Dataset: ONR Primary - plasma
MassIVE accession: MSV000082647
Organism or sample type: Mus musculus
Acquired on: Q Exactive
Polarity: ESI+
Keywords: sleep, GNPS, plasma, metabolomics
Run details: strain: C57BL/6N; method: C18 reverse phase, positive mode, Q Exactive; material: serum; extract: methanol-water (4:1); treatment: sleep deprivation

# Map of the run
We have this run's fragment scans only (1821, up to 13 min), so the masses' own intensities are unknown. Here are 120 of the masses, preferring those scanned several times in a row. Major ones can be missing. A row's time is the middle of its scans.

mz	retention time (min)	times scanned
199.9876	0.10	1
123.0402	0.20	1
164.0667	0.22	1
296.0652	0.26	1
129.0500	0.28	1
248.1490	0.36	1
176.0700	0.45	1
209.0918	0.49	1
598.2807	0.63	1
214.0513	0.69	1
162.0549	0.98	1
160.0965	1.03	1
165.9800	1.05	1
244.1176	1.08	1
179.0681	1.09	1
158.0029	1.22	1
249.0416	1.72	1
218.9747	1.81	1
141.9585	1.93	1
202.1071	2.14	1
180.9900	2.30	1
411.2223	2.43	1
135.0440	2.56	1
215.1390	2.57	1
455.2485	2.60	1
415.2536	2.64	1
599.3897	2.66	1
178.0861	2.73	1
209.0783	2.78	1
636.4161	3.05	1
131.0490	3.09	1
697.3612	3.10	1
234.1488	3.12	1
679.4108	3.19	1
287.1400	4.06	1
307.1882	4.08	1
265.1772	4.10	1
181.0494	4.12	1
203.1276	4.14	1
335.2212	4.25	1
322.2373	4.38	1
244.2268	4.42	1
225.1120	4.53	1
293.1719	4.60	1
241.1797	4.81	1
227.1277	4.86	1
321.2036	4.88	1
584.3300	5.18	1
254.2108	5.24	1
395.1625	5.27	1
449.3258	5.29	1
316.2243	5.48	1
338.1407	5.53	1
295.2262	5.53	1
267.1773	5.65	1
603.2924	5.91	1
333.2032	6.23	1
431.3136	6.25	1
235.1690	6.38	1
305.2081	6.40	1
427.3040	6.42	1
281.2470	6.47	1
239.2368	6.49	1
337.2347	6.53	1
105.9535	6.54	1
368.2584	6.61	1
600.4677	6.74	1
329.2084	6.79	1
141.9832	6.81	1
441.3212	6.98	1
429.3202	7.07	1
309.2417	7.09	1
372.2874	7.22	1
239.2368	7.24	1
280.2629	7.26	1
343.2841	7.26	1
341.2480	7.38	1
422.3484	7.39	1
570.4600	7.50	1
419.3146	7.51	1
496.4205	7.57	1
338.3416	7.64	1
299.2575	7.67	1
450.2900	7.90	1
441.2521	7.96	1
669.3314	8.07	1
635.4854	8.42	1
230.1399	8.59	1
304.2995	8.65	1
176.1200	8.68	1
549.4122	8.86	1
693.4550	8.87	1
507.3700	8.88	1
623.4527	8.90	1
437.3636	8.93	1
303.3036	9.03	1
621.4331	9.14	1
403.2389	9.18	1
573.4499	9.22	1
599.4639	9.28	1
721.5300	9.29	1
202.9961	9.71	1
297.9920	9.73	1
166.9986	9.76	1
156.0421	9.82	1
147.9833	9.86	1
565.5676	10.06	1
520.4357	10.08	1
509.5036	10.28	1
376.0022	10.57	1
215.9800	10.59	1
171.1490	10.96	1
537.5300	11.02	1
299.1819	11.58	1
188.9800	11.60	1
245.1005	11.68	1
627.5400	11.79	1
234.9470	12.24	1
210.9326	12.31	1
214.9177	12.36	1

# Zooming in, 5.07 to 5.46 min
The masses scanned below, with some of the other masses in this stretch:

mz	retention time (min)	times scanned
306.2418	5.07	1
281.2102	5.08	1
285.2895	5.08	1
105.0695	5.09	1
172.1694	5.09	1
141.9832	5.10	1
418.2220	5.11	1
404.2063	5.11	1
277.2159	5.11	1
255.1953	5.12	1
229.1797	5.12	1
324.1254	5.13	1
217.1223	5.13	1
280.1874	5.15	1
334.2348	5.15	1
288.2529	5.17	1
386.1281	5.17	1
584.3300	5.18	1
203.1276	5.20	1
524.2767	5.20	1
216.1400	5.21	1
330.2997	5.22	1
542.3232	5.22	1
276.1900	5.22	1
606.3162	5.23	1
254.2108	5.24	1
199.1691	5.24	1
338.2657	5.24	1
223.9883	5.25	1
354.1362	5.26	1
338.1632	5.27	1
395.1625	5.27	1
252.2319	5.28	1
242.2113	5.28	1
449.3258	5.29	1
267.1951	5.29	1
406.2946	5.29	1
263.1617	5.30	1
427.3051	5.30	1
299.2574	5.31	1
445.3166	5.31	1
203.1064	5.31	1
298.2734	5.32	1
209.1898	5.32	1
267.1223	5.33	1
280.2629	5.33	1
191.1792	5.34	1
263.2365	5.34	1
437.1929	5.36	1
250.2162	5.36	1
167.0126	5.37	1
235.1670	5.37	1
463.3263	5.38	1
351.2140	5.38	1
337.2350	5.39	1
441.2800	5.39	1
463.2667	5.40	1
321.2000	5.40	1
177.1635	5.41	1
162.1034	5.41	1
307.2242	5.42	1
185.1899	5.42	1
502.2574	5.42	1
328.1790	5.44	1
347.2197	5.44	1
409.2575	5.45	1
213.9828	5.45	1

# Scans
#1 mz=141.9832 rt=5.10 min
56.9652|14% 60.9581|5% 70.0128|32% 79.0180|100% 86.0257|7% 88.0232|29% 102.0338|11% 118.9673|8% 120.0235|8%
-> By mass alone: 79.0180 C5H3O+.

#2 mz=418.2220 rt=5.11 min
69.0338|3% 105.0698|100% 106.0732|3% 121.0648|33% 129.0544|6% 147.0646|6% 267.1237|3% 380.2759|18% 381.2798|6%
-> Formula C22H29N5O2 ([M+Na]+), rings plus double bonds: 11. No structure assigned.
Peak formulas, by exact mass: 105.0698: C8H9+ | 121.0648: C8H9O+ | 147.0646: C5H8N4Na+

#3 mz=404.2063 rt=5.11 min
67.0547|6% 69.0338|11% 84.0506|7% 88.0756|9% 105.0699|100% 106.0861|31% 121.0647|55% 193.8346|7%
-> The ion is C22H30NO6+. Confidence 1.00.
Peak formulas, by exact mass: 67.0547: C5H7+ | 69.0338: C4H5O+ | 105.0699: C8H9+ | 121.0647: C8H9O+

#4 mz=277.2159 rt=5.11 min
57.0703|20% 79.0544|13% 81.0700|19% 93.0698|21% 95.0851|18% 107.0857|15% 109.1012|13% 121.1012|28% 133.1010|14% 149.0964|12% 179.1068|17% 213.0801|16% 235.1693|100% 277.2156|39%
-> The ion is C18H29O2+. Confidence 1.00.
Peak formulas, by exact mass: 57.0703: C4H9+ | 79.0544: C6H7+ | 81.0700: C6H9+ | 93.0698: C7H9+ | 95.0851: C7H11+ | 107.0857: C8H11+ | 109.1012: C8H13+ | 121.1012: C9H13+ | 133.1010: C10H13+ | 149.0964: C10H13O+ | 179.1068: C11H15O2+ (loss of C7H14) | 235.1693: C15H23O2+ (loss of C3H6) | 277.2156: precursor

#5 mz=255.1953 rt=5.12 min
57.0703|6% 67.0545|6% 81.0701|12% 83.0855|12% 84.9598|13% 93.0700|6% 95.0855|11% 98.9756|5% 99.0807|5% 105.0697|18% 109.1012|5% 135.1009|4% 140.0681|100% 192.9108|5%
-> Tentative composition C15H27O3+. Some main peaks are unassigned, so the spectrum may be mixed.

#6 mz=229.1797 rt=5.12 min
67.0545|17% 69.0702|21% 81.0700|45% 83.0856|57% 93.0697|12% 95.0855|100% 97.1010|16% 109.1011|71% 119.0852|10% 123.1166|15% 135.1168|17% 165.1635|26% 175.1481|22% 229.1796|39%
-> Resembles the [M+H-H2O]+ spectrum of Dodecanedioic acid (O=C(O)CCCCCCCCCCC(=O)O, m/z 213.1485); the precursor differs by +CH4. That gives C13H25O3+. The link is tentative.
Peak formulas, by exact mass: 67.0545: C5H7+ | 69.0702: C5H9+ | 81.0700: C6H9+ | 83.0856: C6H11+ | 93.0697: C7H9+ | 95.0855: C7H11+ | 97.1010: C7H13+ | 109.1011: C8H13+ | 123.1166: C9H15+ | 135.1168: C10H15+ | 165.1635: C12H21+ (loss of CH2O2 + H2O) | 175.1481: C13H19+ (loss of 3 H2O) | 229.1796: precursor

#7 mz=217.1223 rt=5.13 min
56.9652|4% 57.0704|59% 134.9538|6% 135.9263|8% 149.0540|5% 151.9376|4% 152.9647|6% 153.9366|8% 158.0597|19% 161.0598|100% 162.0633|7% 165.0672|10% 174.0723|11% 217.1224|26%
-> Tentative composition C14H17O2+. Confidence 0.72.
Peak formulas, by exact mass: 57.0704: C4H9+ | 161.0598: C10H9O2+ (loss of C4H8) | 217.1224: precursor

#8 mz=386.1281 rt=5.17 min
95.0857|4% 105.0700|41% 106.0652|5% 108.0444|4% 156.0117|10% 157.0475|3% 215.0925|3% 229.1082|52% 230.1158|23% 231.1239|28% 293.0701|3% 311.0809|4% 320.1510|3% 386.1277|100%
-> Likely formula C18H19N5O3S ([M+H]+, ion C18H20N5O3S+). Confidence 0.95.
Peak formulas, by exact mass: 95.0857: C7H11+ | 105.0700: C8H9+ | 106.0652: C7H8N+ | 108.0444: C6H6NO+ | 156.0117: C6H6NO2S+ | 215.0925: C11H11N4O+ | 229.1082: C12H13N4O+ | 230.1158: C12H14N4O+• | 231.1239: C12H15N4O+ | 293.0701: C12H13N4O3S+ (loss of C6H7N) | 320.1510: C18H18N5O+ (loss of H2O2S) | 386.1277: precursor

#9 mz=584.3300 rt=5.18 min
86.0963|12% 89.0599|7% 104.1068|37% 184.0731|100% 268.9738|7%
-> By mass alone: 104.1068 C5H14NO+, 89.0599 C4H9O2+, 86.0963 C5H12N+. Often a marker: 104.1068 (choline); isomers are possible.

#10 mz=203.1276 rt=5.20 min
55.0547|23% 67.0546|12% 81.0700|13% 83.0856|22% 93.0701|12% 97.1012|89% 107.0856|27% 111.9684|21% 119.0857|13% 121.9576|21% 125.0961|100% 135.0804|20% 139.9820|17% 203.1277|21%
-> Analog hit: Azelaic acid | O=C(O)CCCCCCCC(=O)O | [M+H]+ | delta +14.0157 | +CH2. Likely C10H18O4, observed as [M+H]+. The formula is firmer than the structure.
Peak formulas, by exact mass: 55.0547: C4H7+ | 67.0546: C5H7+ | 81.0700: C6H9+ | 83.0856: C6H11+ | 93.0701: C7H9+ | 97.1012: C7H13+ | 107.0856: C8H11+ | 125.0961: C8H13O+ (loss of C2H6O3) | 135.0804: C9H11O+ | 203.1277: precursor

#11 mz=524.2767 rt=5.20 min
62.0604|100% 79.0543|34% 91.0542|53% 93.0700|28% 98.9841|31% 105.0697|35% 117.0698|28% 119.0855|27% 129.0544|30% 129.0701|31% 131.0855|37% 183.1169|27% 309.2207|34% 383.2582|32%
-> Losses from the precursor: C2H8NO4P to 383.2582. Candidate ion formulas, none certain: C27H43NO7P+ 0.82. The first would be C27H42NO7P as [M+H]+. Under C27H43NO7P+: fragments: 383.2582 C25H35O3+, 309.2207 C22H29O+, 183.1169 C14H15+, 131.0855 C10H11+, 129.0701 C10H9+, 129.0544 C6H9O3+, 119.0855 C9H11+, 117.0698 C9H9+, 105.0697 C8H9+, 98.9841 H4O4P+, 93.0700 C7H9+, 91.0542 C7H7+, 79.0543 C6H7+, 62.0604 C2H8NO+. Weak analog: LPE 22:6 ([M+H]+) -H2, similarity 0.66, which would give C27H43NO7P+.

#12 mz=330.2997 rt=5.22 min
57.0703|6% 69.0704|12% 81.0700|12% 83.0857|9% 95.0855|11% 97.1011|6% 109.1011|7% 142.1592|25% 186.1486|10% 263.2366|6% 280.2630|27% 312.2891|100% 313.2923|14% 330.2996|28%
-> Likely formula C19H39NO3 ([M+H]+, ion C19H40NO3+). Confidence 0.89.
Peak formulas, by exact mass: 57.0703: C4H9+ | 69.0704: C5H9+ | 81.0700: C6H9+ | 83.0857: C6H11+ | 95.0855: C7H11+ | 97.1011: C7H13+ | 109.1011: C8H13+ | 142.1592: C9H20N+ | 186.1486: C10H20NO2+ | 263.2366: C18H31O+ | 280.2630: C18H34NO+ | 312.2891: C19H38NO2+ (loss of H2O) | 330.2996: precursor
Possible structures for C19H39NO3 [M+H]+ (probability): CCCCCCCCC(N)C(O)CCCCCCCC(=O)OC (in silico), p=6% | methyl 9-amino-10-hydroxyoctadecanoate, CCCCCCCCC(O)C(N)CCCCCCCC(=O)OC, p=6% | none of these, p=88%

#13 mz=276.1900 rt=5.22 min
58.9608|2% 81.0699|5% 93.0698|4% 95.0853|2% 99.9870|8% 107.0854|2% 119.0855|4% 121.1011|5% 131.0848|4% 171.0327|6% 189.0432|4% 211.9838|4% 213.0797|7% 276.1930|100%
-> By mass alone: 95.0853 C7H11+, 81.0699 C6H9+.

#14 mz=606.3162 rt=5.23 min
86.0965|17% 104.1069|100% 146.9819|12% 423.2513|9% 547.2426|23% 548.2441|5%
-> A weak lead: LPC 22:6;O, C30H50NO8P, [M+Na]+. Confidence 0.59.
Peak formulas, by exact mass: 86.0965: C5H12N+ | 104.1069: C5H14NO+ | 146.9819: C2H5NaO4P+ | 547.2426: C27H41NaO8P+ (loss of C3H9N)

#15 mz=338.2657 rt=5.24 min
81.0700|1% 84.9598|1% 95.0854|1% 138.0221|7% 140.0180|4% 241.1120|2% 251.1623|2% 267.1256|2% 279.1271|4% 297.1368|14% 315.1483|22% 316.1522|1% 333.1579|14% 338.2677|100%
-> Tentative composition C18H37NNaO3+. Another ion of the same compound would help confirm this.

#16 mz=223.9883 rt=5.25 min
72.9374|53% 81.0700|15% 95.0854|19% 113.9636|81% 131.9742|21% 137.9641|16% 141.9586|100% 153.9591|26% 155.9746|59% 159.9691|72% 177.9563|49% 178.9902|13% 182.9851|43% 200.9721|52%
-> Reads as inorganic or metal-containing ion. Confidence 0.80.

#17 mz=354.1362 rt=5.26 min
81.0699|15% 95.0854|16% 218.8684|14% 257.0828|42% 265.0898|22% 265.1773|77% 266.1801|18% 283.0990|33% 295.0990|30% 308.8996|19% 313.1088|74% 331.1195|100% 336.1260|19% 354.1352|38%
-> Losses from the precursor: H2O to 336.1260. By mass alone: 95.0854 C7H11+, 81.0699 C6H9+.

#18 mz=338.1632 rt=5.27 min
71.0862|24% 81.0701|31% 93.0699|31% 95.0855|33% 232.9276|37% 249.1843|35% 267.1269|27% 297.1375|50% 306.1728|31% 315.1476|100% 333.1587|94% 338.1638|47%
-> Tentative composition C14H28NO6S+. The call may need more than this one scan.

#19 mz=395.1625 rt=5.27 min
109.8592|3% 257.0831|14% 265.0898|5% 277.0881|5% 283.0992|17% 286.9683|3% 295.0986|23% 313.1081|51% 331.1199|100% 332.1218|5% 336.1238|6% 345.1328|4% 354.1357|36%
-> Candidate ion formulas, none certain: C21H24N4O2P+ 0.16.

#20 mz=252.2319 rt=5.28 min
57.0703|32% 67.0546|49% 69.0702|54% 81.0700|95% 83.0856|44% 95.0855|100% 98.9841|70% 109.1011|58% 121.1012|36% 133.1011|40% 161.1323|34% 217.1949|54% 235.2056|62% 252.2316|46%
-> A weak lead: FA 16:2 amide, C16H29NO, [M+H]+. Confidence 0.54.
Peak formulas, by exact mass: 57.0703: C4H9+ | 67.0546: C5H7+ | 69.0702: C5H9+ | 81.0700: C6H9+ | 83.0856: C6H11+ | 95.0855: C7H11+ | 109.1011: C8H13+ | 121.1012: C9H13+ | 133.1011: C10H13+ | 217.1949: C16H25+ (loss of H2O + NH3) | 235.2056: C16H27O+ (loss of NH3) | 252.2316: precursor

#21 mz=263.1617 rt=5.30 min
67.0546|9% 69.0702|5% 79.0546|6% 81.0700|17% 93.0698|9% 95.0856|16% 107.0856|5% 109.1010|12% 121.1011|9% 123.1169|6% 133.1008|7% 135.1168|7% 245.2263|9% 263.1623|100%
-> Tentative composition C14H24NaO3+. Confidence 0.72.
Peak formulas, by exact mass: 67.0546: C5H7+ | 69.0702: C5H9+ | 79.0546: C6H7+ | 81.0700: C6H9+ | 93.0698: C7H9+ | 95.0856: C7H11+ | 107.0856: C8H11+ | 109.1010: C8H13+ | 121.1011: C9H13+ | 123.1169: C9H15+ | 133.1008: C10H13+ | 135.1168: C10H15+ | 263.1623: precursor

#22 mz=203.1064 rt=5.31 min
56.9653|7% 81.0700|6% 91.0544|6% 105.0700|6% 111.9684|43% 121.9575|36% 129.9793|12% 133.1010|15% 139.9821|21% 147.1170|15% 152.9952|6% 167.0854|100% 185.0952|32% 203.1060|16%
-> Tentative composition C13H15O2+. This scan alone may not settle the call. Confidence 0.69.
Peak formulas, by exact mass: 81.0700: C6H9+ | 91.0544: C7H7+ | 105.0700: C8H9+ (loss of C5H6O2) | 133.1010: C10H13+ (loss of C3H2O2) | 147.1170: C11H15+ (loss of C2O2) | 167.0854: C13H11+ (loss of 2 H2O) | 185.0952: C13H13O+ (loss of H2O) | 203.1060: precursor

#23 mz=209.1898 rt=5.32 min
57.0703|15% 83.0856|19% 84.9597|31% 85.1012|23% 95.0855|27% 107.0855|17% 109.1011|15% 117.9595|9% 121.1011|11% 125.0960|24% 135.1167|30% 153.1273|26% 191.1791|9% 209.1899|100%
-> The ion is C14H25O+. Confidence 1.00.
Peak formulas, by exact mass: 57.0703: C4H9+ | 83.0856: C6H11+ | 85.1012: C6H13+ | 95.0855: C7H11+ | 107.0855: C8H11+ | 109.1011: C8H13+ | 121.1011: C9H13+ (loss of C5H12O) | 125.0960: C8H13O+ (loss of C6H12) | 135.1167: C10H15+ (loss of C4H10O) | 153.1273: C10H17O+ (loss of C4H8) | 191.1791: C14H23+ (loss of H2O) | 209.1899: precursor

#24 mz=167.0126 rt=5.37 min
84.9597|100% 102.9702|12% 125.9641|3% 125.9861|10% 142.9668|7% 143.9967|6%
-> Reads as inorganic or metal-containing ion. Confidence 0.80.

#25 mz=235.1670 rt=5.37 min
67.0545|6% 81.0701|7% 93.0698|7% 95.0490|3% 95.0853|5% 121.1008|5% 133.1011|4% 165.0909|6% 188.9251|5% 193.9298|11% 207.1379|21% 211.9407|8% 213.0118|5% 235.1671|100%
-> By mass alone: 121.1008 C9H13+, 95.0853 C7H11+, 81.0701 C6H9+, 67.0545 C5H7+.

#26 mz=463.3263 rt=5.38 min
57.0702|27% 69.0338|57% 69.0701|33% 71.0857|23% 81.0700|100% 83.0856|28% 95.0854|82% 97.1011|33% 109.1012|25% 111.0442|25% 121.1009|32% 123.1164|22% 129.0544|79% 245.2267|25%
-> Likely formula C24H46O8 ([M+H]+, ion C24H47O8+). Confidence 0.76. Likely class: Fatty Acyls.
Peak formulas, by exact mass: 57.0702: C4H9+ | 69.0338: C4H5O+ | 69.0701: C5H9+ | 71.0857: C5H11+ | 81.0700: C6H9+ | 83.0856: C6H11+ | 95.0854: C7H11+ | 97.1011: C7H13+ | 109.1012: C8H13+ | 111.0442: C6H7O2+ | 121.1009: C9H13+ | 123.1164: C9H15+ | 129.0544: C6H9O3+ | 245.2267: C18H29+
Possible structures for C24H46O8 [M+H]+ (probability): CCCCCCCCC1OC1CCCCCCCC(=O)OCC(O)C(O)C(O)C(O)CO, p=9% | CCCCCCCCC(O)C(O)CCCCCCCC(=O)OCC(O)C1OCC(O)C1O (in silico), p=7% | none of these, p=84%

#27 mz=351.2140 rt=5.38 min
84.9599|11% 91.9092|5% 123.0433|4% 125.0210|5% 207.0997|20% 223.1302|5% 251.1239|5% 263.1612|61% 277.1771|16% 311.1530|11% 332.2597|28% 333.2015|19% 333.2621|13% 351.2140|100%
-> Tentative composition C18H32NaO5+. This scan alone may not settle the call. Confidence 0.72.
Peak formulas, by exact mass: 123.0433: C7H7O2+ | 125.0210: C4H6NaO3+ | 207.0997: C10H16NaO3+ | 223.1302: C11H20NaO3+ | 263.1612: C14H24NaO3+ (loss of C4H8O2) | 277.1771: C15H26NaO3+ (loss of C3H6O2) | 351.2140: precursor

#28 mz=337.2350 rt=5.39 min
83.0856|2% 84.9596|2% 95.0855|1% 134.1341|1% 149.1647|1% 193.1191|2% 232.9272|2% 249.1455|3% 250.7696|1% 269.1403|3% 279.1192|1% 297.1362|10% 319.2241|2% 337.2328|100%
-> Tentative composition C18H34NaO4+. This scan alone may not settle the call.

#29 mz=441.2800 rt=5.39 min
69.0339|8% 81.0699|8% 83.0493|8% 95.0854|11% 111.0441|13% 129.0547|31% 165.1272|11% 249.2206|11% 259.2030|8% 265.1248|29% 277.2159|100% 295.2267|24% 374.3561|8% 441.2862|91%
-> By mass alone: 165.1272 C11H17O+, 129.0547 C6H9O3+, 111.0441 C6H7O2+, 95.0854 C7H11+, 83.0493 C5H7O+, 81.0699 C6H9+, 69.0339 C4H5O+.

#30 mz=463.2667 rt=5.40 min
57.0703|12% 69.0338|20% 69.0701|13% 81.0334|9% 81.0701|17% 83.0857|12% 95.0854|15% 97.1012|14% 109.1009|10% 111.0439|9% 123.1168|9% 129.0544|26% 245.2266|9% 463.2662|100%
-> Tentative composition C26H39O7+. This scan alone may not settle the call. Confidence 0.58.
Peak formulas, by exact mass: 57.0703: C4H9+ | 69.0338: C4H5O+ | 69.0701: C5H9+ | 81.0334: C5H5O+ | 81.0701: C6H9+ | 83.0857: C6H11+ | 95.0854: C7H11+ | 97.1012: C7H13+ | 109.1009: C8H13+ | 111.0439: C6H7O2+ | 123.1168: C9H15+ | 129.0544: C6H9O3+ | 245.2266: C18H29+ | 463.2662: precursor

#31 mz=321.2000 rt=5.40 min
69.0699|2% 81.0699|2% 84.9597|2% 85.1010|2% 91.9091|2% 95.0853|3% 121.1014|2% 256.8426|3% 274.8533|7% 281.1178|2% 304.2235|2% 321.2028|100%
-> By mass alone: 121.1014 C9H13+, 95.0853 C7H11+, 85.1010 C6H13+, 81.0699 C6H9+, 69.0699 C5H9+.

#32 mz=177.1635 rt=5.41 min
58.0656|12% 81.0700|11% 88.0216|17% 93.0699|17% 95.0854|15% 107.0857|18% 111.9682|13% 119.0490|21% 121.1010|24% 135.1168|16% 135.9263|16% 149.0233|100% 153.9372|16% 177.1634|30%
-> Tentative composition C13H21+. Some main peaks are unassigned, so the spectrum may be mixed.

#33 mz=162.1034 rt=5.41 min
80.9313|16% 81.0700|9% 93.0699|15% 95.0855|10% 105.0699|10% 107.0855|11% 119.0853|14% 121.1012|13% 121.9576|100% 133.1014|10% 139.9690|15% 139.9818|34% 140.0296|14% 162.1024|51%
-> By mass alone: 133.1014 C10H13+, 121.1012 C9H13+, 119.0853 C9H11+, 107.0855 C8H11+, 105.0699 C8H9+, 95.0855 C7H11+, 93.0699 C7H9+, 81.0700 C6H9+.

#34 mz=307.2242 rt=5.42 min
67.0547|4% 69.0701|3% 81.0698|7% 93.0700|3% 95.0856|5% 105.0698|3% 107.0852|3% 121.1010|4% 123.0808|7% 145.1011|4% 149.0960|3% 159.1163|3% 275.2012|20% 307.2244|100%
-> By mass alone: 107.0852 C8H11+, 105.0698 C8H9+, 95.0856 C7H11+, 93.0700 C7H9+, 81.0698 C6H9+, 69.0701 C5H9+, 67.0547 C5H7+.

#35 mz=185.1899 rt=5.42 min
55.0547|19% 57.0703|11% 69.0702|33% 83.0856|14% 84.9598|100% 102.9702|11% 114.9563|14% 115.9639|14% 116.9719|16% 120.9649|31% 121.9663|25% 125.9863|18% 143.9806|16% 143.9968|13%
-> Tentative composition C12H25O+. Some main peaks are unassigned, so the spectrum may be mixed.

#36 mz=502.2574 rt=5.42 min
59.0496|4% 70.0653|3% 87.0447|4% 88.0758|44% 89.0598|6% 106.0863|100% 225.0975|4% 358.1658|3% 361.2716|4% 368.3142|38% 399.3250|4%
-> By mass alone: 106.0863 C4H12NO2+, 89.0598 C4H9O2+, 88.0758 C4H10NO+.

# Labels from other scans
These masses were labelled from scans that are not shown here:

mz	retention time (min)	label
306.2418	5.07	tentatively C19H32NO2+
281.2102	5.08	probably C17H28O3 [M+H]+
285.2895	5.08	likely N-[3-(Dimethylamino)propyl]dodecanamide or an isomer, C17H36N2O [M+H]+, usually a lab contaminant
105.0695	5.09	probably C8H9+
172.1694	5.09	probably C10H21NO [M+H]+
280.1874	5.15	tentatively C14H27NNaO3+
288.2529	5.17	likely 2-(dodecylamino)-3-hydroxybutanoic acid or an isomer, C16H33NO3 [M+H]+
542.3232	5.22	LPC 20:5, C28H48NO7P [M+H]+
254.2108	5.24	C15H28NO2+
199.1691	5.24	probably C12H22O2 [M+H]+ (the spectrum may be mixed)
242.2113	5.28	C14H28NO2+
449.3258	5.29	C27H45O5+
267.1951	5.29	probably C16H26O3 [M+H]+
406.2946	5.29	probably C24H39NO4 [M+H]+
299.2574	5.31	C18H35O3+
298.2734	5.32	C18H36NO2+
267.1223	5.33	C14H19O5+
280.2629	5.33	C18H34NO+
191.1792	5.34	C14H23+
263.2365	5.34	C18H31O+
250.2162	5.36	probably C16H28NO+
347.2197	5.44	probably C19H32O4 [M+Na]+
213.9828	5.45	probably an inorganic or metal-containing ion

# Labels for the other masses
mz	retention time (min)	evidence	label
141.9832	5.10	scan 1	not assigned
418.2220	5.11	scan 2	probably C22H29N5O2 [M+Na]+
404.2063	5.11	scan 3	C22H30NO6+
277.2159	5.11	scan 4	C18H29O2+
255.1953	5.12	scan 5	tentatively C15H27O3+ (the spectrum may be mixed)
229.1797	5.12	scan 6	C13H25O3+
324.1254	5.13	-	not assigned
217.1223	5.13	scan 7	tentatively C14H17O2+
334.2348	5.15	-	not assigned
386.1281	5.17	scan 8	probably C18H19N5O3S [M+H]+
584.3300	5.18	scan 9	not assigned
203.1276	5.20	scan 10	probably C10H18O4 [M+H]+
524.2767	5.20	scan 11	not assigned
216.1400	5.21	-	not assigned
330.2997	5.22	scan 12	probably C19H39NO3 [M+H]+
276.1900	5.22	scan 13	not assigned
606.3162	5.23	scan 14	tentatively LPC 22:6;O, C30H50NO8P [M+Na]+
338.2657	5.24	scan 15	tentatively C18H37NNaO3+
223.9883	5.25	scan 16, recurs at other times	probably an inorganic or metal-containing ion (perhaps background, or a peak's tail)
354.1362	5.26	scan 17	not assigned
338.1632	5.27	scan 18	tentatively C14H28NO6S+
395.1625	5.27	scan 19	not assigned
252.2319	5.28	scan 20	tentatively FA 16:2 amide, C16H29NO [M+H]+
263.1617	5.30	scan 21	tentatively C14H24NaO3+
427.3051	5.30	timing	probably [M+H-2H2O]+ of the molecule that gives 463.3263 (C24H46O8)
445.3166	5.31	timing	probably [M+H-H2O]+ of the molecule that gives 463.3263 (C24H46O8)
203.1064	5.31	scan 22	tentatively C13H15O2+
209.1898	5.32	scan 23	C14H25O+
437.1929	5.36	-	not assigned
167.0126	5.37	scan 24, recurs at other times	probably an inorganic or metal-containing ion (perhaps background, or a peak's tail)
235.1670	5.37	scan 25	not assigned
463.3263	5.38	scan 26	probably C24H46O8 [M+H]+
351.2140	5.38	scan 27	tentatively C18H32NaO5+
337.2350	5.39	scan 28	tentatively C18H34NaO4+
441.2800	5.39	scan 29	not assigned
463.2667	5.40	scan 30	tentatively C26H39O7+
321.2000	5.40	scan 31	not assigned
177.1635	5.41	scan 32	tentatively C13H21+ (the spectrum may be mixed)
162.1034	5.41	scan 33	not assigned
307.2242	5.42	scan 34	not assigned
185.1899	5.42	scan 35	tentatively C12H25O+ (the spectrum may be mixed)
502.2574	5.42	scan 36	not assigned
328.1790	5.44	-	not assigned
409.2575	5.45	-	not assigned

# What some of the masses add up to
- At 5.38 min, 3 masses probably come from one molecule, C24H46O8: 463.3263 [M+H]+, 445.3166 [M+H-H2O]+ and 427.3051 [M+H-2H2O]+.